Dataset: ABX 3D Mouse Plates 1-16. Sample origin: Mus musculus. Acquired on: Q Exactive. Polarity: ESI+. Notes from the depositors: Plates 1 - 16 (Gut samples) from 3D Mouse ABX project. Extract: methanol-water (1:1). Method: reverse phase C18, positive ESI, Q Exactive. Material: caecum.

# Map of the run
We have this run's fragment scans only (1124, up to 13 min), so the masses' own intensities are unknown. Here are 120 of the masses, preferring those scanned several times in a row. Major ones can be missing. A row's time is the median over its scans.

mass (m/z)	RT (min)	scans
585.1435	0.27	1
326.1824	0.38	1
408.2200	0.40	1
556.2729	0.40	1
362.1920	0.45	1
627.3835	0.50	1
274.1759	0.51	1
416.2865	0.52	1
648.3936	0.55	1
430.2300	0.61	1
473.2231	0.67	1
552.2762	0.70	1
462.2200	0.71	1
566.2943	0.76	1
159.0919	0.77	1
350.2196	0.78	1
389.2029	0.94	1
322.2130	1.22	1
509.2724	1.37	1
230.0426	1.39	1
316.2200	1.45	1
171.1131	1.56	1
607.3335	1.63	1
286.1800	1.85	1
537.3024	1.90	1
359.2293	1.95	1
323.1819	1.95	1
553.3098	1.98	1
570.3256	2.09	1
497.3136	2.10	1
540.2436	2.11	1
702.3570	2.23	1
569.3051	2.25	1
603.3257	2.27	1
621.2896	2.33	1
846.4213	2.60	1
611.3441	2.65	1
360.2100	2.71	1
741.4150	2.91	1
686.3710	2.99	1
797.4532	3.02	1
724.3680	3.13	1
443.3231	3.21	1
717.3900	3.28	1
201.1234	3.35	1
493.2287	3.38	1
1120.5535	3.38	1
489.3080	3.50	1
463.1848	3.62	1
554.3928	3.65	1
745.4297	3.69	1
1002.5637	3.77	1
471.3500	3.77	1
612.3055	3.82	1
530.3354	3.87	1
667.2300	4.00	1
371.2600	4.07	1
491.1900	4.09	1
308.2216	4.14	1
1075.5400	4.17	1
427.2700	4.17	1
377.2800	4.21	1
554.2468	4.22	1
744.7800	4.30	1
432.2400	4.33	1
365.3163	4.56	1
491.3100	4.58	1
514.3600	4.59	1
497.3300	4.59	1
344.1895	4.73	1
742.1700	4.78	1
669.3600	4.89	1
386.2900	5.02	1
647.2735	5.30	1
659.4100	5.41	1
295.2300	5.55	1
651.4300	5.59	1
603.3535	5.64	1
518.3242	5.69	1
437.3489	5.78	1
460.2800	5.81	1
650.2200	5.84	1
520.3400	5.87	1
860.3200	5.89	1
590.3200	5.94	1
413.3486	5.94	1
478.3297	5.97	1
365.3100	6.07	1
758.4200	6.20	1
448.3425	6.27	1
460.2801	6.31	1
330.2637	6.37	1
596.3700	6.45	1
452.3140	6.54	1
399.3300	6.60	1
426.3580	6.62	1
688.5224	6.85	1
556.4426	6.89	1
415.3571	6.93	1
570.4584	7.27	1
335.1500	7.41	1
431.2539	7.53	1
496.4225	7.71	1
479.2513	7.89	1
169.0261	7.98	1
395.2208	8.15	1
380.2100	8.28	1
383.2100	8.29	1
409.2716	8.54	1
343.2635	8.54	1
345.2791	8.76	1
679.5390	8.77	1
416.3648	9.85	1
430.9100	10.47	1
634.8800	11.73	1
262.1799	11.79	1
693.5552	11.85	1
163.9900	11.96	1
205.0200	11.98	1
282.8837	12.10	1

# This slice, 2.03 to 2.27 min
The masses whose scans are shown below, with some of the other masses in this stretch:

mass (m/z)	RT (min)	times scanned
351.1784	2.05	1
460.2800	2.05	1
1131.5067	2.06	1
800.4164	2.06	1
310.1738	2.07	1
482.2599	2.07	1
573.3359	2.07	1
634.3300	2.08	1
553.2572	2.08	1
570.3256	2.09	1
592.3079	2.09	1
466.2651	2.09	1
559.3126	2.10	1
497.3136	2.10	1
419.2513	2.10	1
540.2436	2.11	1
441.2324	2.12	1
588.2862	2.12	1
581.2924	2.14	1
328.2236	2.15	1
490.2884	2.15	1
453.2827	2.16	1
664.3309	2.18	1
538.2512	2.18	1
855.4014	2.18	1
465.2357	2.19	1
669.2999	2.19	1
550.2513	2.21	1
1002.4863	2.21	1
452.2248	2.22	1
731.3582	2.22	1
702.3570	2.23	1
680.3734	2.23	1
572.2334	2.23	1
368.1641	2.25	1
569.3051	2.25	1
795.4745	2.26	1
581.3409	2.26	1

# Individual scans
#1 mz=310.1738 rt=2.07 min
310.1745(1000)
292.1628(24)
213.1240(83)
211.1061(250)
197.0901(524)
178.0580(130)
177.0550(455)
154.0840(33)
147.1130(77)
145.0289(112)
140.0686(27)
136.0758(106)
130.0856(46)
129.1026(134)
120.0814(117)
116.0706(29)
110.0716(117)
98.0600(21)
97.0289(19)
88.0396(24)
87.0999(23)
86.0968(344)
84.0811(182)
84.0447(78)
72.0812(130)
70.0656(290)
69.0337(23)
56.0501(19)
Likely formula C13H25N3O4 ([M+Na]+, ion C13H25N3NaO4+).
Fragment ions: 69.0337: C4H5O+; 70.0656: C4H8N+; 72.0812: C4H10N+; 84.0447: C4H6NO+; 84.0811: C5H10N+; 86.0968: C5H12N+; 88.0396: C3H6NO2+; 110.0716: C5H8N3+; 116.0706: C5H10NO2+; 120.0814: C8H10N+; 130.0856: C6H12NO2+; 136.0758: C8H10NO+; 140.0686: C5H11NNaO2+; 145.0289: C9H5O2+; 147.1130: C6H15N2O2+; 154.0840: C6H13NNaO2+; 197.0901: C7H14N2NaO3+; 211.1061: C8H16N2NaO3+; 213.1240: C10H17N2O3+; 292.1628: C13H23N3NaO3+; 310.1745: C13H25N3NaO4+ precursor

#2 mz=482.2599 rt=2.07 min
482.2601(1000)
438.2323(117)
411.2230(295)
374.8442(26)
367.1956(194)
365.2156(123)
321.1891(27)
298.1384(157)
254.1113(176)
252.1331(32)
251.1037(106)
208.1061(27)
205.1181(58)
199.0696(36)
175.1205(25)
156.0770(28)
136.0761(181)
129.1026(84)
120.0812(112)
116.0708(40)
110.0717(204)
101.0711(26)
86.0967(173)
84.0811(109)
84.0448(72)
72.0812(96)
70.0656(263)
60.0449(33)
Likely formula C20H37N5O7 ([M+Na]+, ion C20H37N5NaO7+). Another ion of the same compound would help confirm this.
Fragment ions: 60.0449: C2H6NO+; 70.0656: C4H8N+; 72.0812: C4H10N+; 84.0448: C4H6NO+; 84.0811: C5H10N+; 86.0967: C5H12N+; 101.0711: C4H9N2O+; 110.0717: C5H8N3+; 116.0708: C5H10NO2+; 120.0812: C8H10N+; 136.0761: C8H10NO+; 156.0770: C6H10N3O2+; 175.1205: C9H16N2Na+; 199.0696: C6H12N2NaO4+; 205.1181: C8H17N2O4+; 208.1061: C8H15N3NaO2+; 252.1331: C10H19N3NaO3+; 254.1113: C9H17N3NaO4+; 298.1384: C11H21N3NaO5+; 321.1891: C14H26N4NaO3+; 365.2156: C16H30N4NaO4+; 367.1956: C15H28N4NaO5+; 438.2323: C18H33N5NaO6+; 482.2601: C20H37N5NaO7+ precursor

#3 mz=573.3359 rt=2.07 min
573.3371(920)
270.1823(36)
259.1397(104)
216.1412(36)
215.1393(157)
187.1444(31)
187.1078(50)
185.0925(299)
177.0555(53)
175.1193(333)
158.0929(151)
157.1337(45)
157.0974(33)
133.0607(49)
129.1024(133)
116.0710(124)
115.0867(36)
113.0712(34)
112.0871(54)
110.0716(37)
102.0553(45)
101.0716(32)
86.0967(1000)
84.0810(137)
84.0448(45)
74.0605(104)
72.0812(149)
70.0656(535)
Best ion formula, uncertain: C24H45N8O8+.
Fragment ions: 70.0656: C4H8N+; 72.0812: C4H10N+; 74.0605: C3H8NO+; 84.0448: C4H6NO+; 84.0810: C5H10N+; 86.0967: C5H12N+; 102.0553: C4H8NO2+; 112.0871: C5H10N3+; 116.0710: C5H10NO2+; 133.0607: C4H9N2O3+; 157.1337: C8H17N2O+; 158.0929: C6H12N3O2+; 175.1193: C6H15N4O2+; 177.0555: C10H9O3+; 185.0925: C8H13N2O3+; 187.1078: C8H15N2O3+; 215.1393: C10H19N2O3+; 259.1397: C10H19N4O4+; 573.3371: C24H45N8O8+ precursor

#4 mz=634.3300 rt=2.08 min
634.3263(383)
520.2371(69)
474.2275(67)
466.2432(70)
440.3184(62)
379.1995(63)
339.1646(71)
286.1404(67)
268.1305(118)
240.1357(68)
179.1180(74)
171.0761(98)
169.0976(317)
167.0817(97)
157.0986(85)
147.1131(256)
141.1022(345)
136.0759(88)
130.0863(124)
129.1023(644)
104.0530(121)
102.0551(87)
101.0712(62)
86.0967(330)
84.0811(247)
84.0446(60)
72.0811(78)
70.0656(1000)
Formula candidates: C27H48N5O12+ 0.10. By mass alone: 171.0761 C7H11N2O3+, 169.0976 C8H13N2O2+, 167.0817 C8H11N2O2+, 147.1131 C6H15N2O2+, 141.1022 C7H13N2O+, 136.0759 C8H10NO+, 130.0863 C6H12NO2+, 102.0551 C4H8NO2+, 101.0712 C4H9N2O+, 86.0967 C5H12N+, 84.0811 C5H10N+, 84.0446 C4H6NO+, 72.0811 C4H10N+, 70.0656 C4H8N+.

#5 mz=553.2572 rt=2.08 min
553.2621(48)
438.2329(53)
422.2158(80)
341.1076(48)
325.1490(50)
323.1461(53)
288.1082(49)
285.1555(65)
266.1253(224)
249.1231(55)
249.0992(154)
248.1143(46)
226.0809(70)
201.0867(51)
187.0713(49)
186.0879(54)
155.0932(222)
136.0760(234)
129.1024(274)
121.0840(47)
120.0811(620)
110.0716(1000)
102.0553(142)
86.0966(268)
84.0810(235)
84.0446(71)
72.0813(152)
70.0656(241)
Likely formula C23H38N8O7S ([M+H-H2O]+, ion C23H37N8O6S+). This scan alone may not settle the call.
Fragment ions: 70.0656: C4H8N+; 72.0813: C4H10N+; 84.0446: C4H6NO+; 84.0810: C5H10N+; 86.0966: C5H12N+; 102.0553: C4H8NO2+; 110.0716: C5H8N3+; 120.0811: C8H10N+; 136.0760: C8H10NO+; 155.0932: C6H11N4O+; 186.0879: C7H12N3O3+; 187.0713: C7H11N2O4+; 201.0867: C8H13N2O4+; 249.0992: C11H13N4O3+; 249.1231: C13H17N2O3+; 266.1253: C11H16N5O3+; 285.1555: C12H21N4O4+; 325.1490: C18H21N4S+; 422.2158: C18H28N7O5+; 553.2621: C23H37N8O6S+ precursor
Candidates for C23H38N8O7S [M+H-H2O]+, with the chance of each: 6% CSCCC(NC(=O)C(Cc1cnc[nH]1)NC(=O)C(CCC(N)=O)NC(=O)CNC(=O)C(N)C(C)C)C(=O)O (in silico); 5% CSCCC(NC(=O)C(NC(=O)CNC(=O)C(CCC(N)=O)NC(=O)C(N)Cc1cnc[nH]1)C(C)C)C(=O)O; 89% none of these

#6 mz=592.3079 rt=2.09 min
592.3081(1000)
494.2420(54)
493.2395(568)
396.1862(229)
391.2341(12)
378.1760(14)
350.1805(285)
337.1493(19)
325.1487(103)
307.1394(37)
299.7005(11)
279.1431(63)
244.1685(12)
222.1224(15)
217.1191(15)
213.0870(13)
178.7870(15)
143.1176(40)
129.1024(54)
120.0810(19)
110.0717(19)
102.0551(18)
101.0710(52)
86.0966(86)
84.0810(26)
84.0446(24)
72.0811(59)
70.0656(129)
Best ion formula, uncertain: C25H43N7NaO8+.
Fragment ions: 70.0656: C4H8N+; 72.0811: C4H10N+; 84.0446: C4H6NO+; 84.0810: C5H10N+; 86.0966: C5H12N+; 101.0710: C4H9N2O+; 143.1176: C7H15N2O+; 279.1431: C11H20N4NaO3+; 325.1487: C12H22N4NaO5+; 396.1862: C15H27N5NaO6+; 592.3081: C25H43N7NaO8+ precursor

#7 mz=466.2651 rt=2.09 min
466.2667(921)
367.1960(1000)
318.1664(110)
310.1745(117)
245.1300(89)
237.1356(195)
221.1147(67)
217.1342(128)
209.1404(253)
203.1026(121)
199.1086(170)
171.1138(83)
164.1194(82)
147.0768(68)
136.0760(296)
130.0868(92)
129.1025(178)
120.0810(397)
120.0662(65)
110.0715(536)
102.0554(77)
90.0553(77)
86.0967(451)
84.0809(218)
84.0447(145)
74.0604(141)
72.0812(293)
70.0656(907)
Likely formula C20H37N5O6 ([M+Na]+, ion C20H37N5NaO6+).
Fragment ions: 70.0656: C4H8N+; 72.0812: C4H10N+; 74.0604: C3H8NO+; 84.0447: C4H6NO+; 84.0809: C5H10N+; 86.0967: C5H12N+; 90.0553: C3H8NO2+; 102.0554: C4H8NO2+; 110.0715: C5H8N3+; 120.0662: C4H10NO3+; 120.0810: C8H10N+; 130.0868: C6H12NO2+; 136.0760: C8H10NO+; 147.0768: C5H11N2O3+; 164.1194: C9H14N3+; 199.1086: C9H15N2O3+; 203.1026: C8H15N2O4+; 209.1404: C10H17N4O+; 217.1342: C13H17N2O+; 221.1147: C11H18NaO3+; 310.1745: C13H25N3NaO4+; 318.1664: C13H24N3O6+; 367.1960: C15H28N4NaO5+; 466.2667: C20H37N5NaO6+ precursor

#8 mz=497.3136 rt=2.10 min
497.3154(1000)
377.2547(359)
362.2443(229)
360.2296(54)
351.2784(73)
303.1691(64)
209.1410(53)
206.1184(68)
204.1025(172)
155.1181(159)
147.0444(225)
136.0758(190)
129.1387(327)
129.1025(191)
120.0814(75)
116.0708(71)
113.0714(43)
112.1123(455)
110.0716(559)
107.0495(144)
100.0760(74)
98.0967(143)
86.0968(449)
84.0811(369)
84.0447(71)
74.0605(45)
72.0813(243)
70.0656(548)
Likely formula C28H40N4O4 ([M+H]+, ion C28H41N4O4+). This scan alone may not settle the call.
Fragment ions: 70.0656: C4H8N+; 72.0813: C4H10N+; 74.0605: C3H8NO+; 84.0447: C4H6NO+; 84.0811: C5H10N+; 86.0968: C5H12N+; 98.0967: C6H12N+; 100.0760: C5H10NO+; 107.0495: C7H7O+; 110.0716: C5H8N3+; 112.1123: C7H14N+; 113.0714: C5H9N2O+; 116.0708: C5H10NO2+; 120.0814: C8H10N+; 129.1387: C7H17N2+; 136.0758: C8H10NO+; 147.0444: C9H7O2+; 155.1181: C8H15N2O+; 204.1025: C12H14NO2+; 206.1184: C12H16NO2+; 351.2784: C21H37NO3+•; 360.2296: C20H30N3O3+; 362.2443: C20H32N3O3+; 377.2547: C20H33N4O3+; 497.3154: C28H41N4O4+ precursor
Candidates for C28H40N4O4 [M+H]+, with the chance of each: 16% O=C1CC(c2ccc(O)cc2)NCCCNCCCCN(C(=O)CCc2ccc(O)cc2)CCCN1 (in silico); 84% none of these

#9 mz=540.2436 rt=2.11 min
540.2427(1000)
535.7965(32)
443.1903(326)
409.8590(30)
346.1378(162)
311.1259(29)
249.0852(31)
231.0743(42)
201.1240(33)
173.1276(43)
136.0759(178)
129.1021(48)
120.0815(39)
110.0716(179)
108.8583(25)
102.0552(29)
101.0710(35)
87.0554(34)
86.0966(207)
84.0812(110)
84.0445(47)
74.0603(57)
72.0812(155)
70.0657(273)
By mass alone: 136.0759 C8H10NO+, 120.0815 C8H10N+, 110.0716 C5H8N3+, 102.0552 C4H8NO2+, 101.0710 C4H9N2O+, 87.0554 C3H7N2O+, 86.0966 C5H12N+, 84.0812 C5H10N+, 84.0445 C4H6NO+, 74.0603 C3H8NO+, 72.0812 C4H10N+, 70.0657 C4H8N+.

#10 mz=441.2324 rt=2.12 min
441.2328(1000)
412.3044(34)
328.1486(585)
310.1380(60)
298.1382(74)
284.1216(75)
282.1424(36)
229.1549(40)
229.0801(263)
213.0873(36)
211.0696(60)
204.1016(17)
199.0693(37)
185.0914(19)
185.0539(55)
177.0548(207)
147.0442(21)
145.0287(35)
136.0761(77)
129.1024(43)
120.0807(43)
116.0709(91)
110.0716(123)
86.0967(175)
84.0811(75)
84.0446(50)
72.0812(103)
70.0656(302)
Best ion formula, uncertain: C18H34N4NaO7+.
Fragment ions: 70.0656: C4H8N+; 72.0812: C4H10N+; 84.0446: C4H6NO+; 84.0811: C5H10N+; 86.0967: C5H12N+; 110.0716: C5H8N3+; 116.0709: C5H10NO2+; 120.0807: C8H10N+; 136.0761: C8H10NO+; 145.0287: C9H5O2+; 177.0548: C10H9O3+; 185.0539: C5H10N2NaO4+; 199.0693: C6H12N2NaO4+; 211.0696: C7H12N2NaO4+; 213.0873: C9H13N2O4+; 229.0801: C7H14N2NaO5+; 229.1549: C11H21N2O3+; 282.1424: C11H21N3NaO4+; 284.1216: C10H19N3NaO5+; 298.1382: C11H21N3NaO5+; 310.1380: C12H21N3NaO5+; 328.1486: C12H23N3NaO6+; 441.2328: C18H34N4NaO7+ precursor

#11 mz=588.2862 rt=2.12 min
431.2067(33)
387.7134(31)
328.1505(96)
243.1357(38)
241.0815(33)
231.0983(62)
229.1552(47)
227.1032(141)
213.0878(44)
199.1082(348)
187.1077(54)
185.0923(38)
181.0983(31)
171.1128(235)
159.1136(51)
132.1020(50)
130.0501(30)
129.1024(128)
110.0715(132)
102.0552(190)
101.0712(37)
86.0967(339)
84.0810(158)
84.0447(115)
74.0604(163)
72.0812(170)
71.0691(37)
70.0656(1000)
Formula candidates: C37H38N3O4+ 0.19. By mass alone: 159.1136 C7H15N2O2+, 110.0715 C5H8N3+, 102.0552 C4H8NO2+, 86.0967 C5H12N+, 84.0810 C5H10N+, 84.0447 C4H6NO+, 74.0604 C3H8NO+, 72.0812 C4H10N+, 70.0656 C4H8N+.

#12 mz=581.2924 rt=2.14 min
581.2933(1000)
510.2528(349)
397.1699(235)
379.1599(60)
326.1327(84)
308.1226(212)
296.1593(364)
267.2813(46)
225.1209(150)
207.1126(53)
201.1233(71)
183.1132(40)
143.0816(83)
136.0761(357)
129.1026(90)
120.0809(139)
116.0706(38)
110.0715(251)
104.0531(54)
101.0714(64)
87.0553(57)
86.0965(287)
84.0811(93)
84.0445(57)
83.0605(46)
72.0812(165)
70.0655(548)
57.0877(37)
Best ion formula, uncertain: C26H41N6O9+. Another ion of the same compound would help confirm this.
Fragment ions: 70.0655: C4H8N+; 72.0812: C4H10N+; 83.0605: C4H7N2+; 84.0445: C4H6NO+; 84.0811: C5H10N+; 86.0965: C5H12N+; 87.0553: C3H7N2O+; 101.0714: C4H9N2O+; 110.0715: C5H8N3+; 116.0706: C5H10NO2+; 120.0809: C8H10N+; 136.0761: C8H10NO+; 143.0816: C6H11N2O2+; 183.1132: C9H15N2O2+; 201.1233: C9H17N2O3+; 207.1126: C11H15N2O2+; 379.1599: C14H25N3O9+•; 397.1699: C12H25N6O9+; 581.2933: C26H41N6O9+ precursor

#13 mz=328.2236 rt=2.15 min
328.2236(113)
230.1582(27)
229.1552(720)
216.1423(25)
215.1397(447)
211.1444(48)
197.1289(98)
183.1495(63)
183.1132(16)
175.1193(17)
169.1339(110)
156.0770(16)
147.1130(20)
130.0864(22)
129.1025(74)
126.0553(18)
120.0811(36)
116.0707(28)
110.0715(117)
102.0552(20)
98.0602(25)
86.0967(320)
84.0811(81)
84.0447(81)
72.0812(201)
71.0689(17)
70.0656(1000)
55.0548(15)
[M+H]+ of C16H29N3O4; a weak lead is CCC(C)C(NC(=O)C1CCCN1C(=O)C(N)C(C)C)C(=O)O or something close to it.
Fragment ions: 70.0656: C4H8N+; 72.0812: C4H10N+; 84.0447: C4H6NO+; 84.0811: C5H10N+; 86.0967: C5H12N+; 110.0715: C5H8N3+; 169.1339: C9H17N2O+; 183.1495: C10H19N2O+; 197.1289: C10H17N2O2+; 211.1444: C11H19N2O2+; 215.1397: C10H19N2O3+; 229.1552: C11H21N2O3+; 328.2236: C16H30N3O4+ precursor
Candidates for C16H29N3O4 [M+H]+, with the chance of each: 32% CCC(C)C(NC(=O)C1CCCN1C(=O)C(N)C(C)C)C(=O)O; 21% Diprotin B, CC(C)CC(NC(=O)C1CCCN1C(=O)C(N)C(C)C)C(=O)O; 4% Ile-Pro-Val, CCC(C)C(N)C(=O)N1CCCC1C(=O)NC(C(=O)O)C(C)C; 43% none of these

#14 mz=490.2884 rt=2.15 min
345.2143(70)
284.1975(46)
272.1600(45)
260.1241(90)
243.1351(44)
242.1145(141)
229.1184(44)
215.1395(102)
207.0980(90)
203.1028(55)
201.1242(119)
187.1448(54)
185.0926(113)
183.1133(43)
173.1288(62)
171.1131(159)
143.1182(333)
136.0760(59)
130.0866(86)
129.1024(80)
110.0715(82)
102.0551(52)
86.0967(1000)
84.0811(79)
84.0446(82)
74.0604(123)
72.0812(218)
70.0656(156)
Likely formula C21H39N5O8 ([M+H]+, ion C21H40N5O8+).
Fragment ions: 70.0656: C4H8N+; 72.0812: C4H10N+; 74.0604: C3H8NO+; 84.0446: C4H6NO+; 84.0811: C5H10N+; 86.0967: C5H12N+; 102.0551: C4H8NO2+; 110.0715: C5H8N3+; 130.0866: C6H12NO2+; 136.0760: C8H10NO+; 143.1182: C7H15N2O+; 171.1131: C8H15N2O2+; 173.1288: C8H17N2O2+; 183.1133: C9H15N2O2+; 185.0926: C8H13N2O3+; 187.1448: C9H19N2O2+; 201.1242: C9H17N2O3+; 203.1028: C8H15N2O4+; 207.0980: C7H15N2O5+; 215.1395: C10H19N2O3+; 229.1184: C10H17N2O4+; 242.1145: C10H16N3O4+; 243.1351: C11H19N2O4+; 260.1241: C10H18N3O5+; 272.1600: C12H22N3O4+; 284.1975: C14H26N3O3+; 345.2143: C15H29N4O5+

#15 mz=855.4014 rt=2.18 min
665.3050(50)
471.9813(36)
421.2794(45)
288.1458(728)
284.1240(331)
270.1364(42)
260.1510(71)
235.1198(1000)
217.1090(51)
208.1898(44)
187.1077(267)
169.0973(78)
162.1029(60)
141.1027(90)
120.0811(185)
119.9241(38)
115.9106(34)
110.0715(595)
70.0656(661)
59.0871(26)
By mass alone: 169.0973 C8H13N2O2+, 162.1029 C9H12N3+, 141.1027 C7H13N2O+, 120.0811 C8H10N+, 110.0715 C5H8N3+, 70.0656 C4H8N+.

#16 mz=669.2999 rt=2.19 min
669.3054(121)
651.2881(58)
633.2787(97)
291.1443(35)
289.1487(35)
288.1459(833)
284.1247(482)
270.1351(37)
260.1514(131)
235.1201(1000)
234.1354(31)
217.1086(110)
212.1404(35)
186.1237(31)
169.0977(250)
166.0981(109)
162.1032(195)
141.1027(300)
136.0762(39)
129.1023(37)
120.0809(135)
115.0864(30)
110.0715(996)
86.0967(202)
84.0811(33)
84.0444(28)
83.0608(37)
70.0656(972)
Best ion formula, uncertain: C31H41N8O9+.
Fragment ions: 70.0656: C4H8N+; 86.0967: C5H12N+; 110.0715: C5H8N3+; 120.0809: C8H10N+; 141.1027: C7H13N2O+; 162.1032: C9H12N3+; 166.0981: C8H12N3O+; 169.0977: C8H13N2O2+; 217.1086: C11H13N4O+; 235.1201: C11H15N4O2+; 260.1514: C13H18N5O+; 633.2787: C31H37N8O7+; 651.2881: C31H39N8O8+; 669.3054: C31H41N8O9+ precursor

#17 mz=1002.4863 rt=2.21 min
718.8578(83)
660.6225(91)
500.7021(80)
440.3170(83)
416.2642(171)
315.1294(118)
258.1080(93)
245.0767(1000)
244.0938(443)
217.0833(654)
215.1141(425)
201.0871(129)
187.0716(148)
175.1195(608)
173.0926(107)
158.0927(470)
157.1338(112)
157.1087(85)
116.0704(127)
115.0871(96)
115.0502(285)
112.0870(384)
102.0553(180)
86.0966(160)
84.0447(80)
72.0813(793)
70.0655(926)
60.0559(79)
By mass alone: 173.0926 C7H13N2O3+, 158.0927 C6H12N3O2+, 157.1338 C8H17N2O+, 157.1087 C6H13N4O+, 116.0704 C5H10NO2+, 115.0871 C5H11N2O+, 115.0502 C4H7N2O2+, 112.0870 C5H10N3+, 102.0553 C4H8NO2+, 86.0966 C5H12N+, 84.0447 C4H6NO+, 72.0813 C4H10N+, 70.0655 C4H8N+.

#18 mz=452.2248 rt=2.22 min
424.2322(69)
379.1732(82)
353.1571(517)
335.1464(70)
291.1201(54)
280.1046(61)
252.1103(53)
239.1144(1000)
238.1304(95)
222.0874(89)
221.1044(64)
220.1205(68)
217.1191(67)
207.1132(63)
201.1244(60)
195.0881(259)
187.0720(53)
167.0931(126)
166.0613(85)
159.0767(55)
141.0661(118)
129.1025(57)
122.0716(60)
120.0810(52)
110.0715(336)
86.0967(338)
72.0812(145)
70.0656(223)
By mass alone: 167.0931 C7H11N4O+, 159.0767 C6H11N2O3+, 141.0661 C6H9N2O2+, 122.0716 C6H8N3+, 120.0810 C8H10N+, 110.0715 C5H8N3+, 86.0967 C5H12N+, 72.0812 C4H10N+, 70.0656 C4H8N+.

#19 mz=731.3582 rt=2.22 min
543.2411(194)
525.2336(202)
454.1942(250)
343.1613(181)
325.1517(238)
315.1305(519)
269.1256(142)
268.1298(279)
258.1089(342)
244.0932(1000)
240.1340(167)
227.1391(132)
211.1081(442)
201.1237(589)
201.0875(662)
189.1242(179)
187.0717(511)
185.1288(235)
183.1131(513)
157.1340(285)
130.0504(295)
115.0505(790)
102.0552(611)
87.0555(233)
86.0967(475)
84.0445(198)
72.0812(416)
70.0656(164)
Likely formula C30H50N8O13 ([M+H]+, ion C30H51N8O13+).
Fragment ions: 70.0656: C4H8N+; 72.0812: C4H10N+; 84.0445: C4H6NO+; 86.0967: C5H12N+; 87.0555: C3H7N2O+; 102.0552: C4H8NO2+; 115.0505: C4H7N2O2+; 130.0504: C5H8NO3+; 157.1340: C8H17N2O+; 183.1131: C9H15N2O2+; 185.1288: C9H17N2O2+; 187.0717: C7H11N2O4+; 189.1242: C8H17N2O3+; 201.0875: C8H13N2O4+; 201.1237: C9H17N2O3+; 211.1081: C10H15N2O3+; 227.1391: C11H19N2O3+; 240.1340: C11H18N3O3+; 244.0932: C9H14N3O5+; 258.1089: C10H16N3O5+; 268.1298: C12H18N3O4+; 543.2411: C22H35N6O10+

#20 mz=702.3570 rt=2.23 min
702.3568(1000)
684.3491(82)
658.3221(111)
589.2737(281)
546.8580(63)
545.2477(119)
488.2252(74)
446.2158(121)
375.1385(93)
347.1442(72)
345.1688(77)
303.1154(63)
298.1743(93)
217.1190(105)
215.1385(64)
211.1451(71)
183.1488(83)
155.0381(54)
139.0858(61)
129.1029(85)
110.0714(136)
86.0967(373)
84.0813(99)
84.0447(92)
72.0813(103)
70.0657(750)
Likely formula C30H49N9O9 ([M+Na]+, ion C30H49N9NaO9+). Another ion of the same compound would help confirm this.
Fragment ions: 70.0657: C4H8N+; 72.0813: C4H10N+; 84.0447: C4H6NO+; 84.0813: C5H10N+; 86.0967: C5H12N+; 110.0714: C5H8N3+; 183.1488: C10H19N2O+; 211.1451: C11H19N2O2+; 215.1385: C10H19N2O3+; 702.3568: C30H49N9NaO9+ precursor

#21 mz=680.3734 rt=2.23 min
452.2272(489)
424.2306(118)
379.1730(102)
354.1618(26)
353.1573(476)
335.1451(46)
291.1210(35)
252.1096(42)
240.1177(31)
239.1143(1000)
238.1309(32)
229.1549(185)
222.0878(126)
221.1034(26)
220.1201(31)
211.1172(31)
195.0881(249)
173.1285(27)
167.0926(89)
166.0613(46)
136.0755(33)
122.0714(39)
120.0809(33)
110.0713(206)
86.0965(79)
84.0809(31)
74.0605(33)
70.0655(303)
Elutes with scan 20, and together they fit one molecule, C30H49N9O9, as [M+Na]+ there and [M+H]+ here. That would make the ion C30H50N9O9+.
Fragment ions: 70.0655: C4H8N+; 86.0965: C5H12N+; 110.0713: C5H8N3+; 166.0613: C7H8N3O2+; 195.0881: C8H11N4O2+; 222.0878: C10H12N3O3+; 229.1549: C11H21N2O3+; 239.1143: C10H15N4O3+; 252.1096: C10H14N5O3+; 335.1451: C13H23N2O8+

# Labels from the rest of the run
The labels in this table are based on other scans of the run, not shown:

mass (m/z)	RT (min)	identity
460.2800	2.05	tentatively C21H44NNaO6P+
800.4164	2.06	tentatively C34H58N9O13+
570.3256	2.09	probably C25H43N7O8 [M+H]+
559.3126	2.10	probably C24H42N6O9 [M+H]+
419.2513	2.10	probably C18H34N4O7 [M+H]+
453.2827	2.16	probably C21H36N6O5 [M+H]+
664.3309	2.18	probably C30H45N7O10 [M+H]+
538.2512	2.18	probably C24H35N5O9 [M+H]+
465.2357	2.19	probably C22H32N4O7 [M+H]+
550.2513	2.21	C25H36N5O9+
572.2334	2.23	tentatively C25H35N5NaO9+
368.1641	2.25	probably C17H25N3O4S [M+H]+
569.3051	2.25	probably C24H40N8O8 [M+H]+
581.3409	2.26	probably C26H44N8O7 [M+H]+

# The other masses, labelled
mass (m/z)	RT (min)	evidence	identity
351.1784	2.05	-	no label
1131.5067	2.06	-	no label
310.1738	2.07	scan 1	probably C13H25N3O4 [M+Na]+
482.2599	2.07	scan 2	probably C20H37N5O7 [M+Na]+
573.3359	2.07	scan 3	tentatively C24H45N8O8+
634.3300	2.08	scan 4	no label
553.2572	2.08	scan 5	probably C23H38N8O7S [M+H-H2O]+
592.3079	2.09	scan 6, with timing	probably [M+Na]+ of the molecule that gives 570.3256 (C25H43N7O8)
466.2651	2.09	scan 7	probably C20H37N5O6 [M+Na]+
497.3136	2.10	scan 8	probably C28H40N4O4 [M+H]+
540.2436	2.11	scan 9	no label
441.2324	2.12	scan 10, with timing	probably [M+Na]+ of the molecule that gives 419.2513 (C18H34N4O7)
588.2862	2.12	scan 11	no label
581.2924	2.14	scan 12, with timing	tentatively C26H41N6O9+, though it may just be [M+Na]+ of the molecule that gives 559.3126 (C24H42N6O9)
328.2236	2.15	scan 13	tentatively CCC(C)C(NC(=O)C1CCCN1C(=O)C(N)C(C)C)C(=O)O or an isomer, C16H29N3O4 [M+H]+
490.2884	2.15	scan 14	probably C21H39N5O8 [M+H]+
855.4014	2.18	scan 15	no label
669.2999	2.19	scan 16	tentatively C31H41N8O9+
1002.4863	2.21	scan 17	no label
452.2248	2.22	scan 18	no label
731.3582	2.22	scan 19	probably C30H50N8O13 [M+H]+
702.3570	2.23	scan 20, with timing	probably [M+Na]+ of the molecule that gives 680.3734 (C30H49N9O9)
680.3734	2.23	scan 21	probably C30H49N9O9 [M+H]+
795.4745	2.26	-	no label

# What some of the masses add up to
- At 2.09 min, 2 masses probably come from one molecule, C25H43N7O8: 570.3256 [M+H]+ and 592.3079 [M+Na]+.
- At 2.10 min, 2 masses probably come from one molecule, C18H34N4O7: 419.2513 [M+H]+ and 441.2324 [M+Na]+.
- At 2.23 min, 2 masses probably come from one molecule, C30H49N9O9: 680.3734 [M+H]+ and 702.3570 [M+Na]+.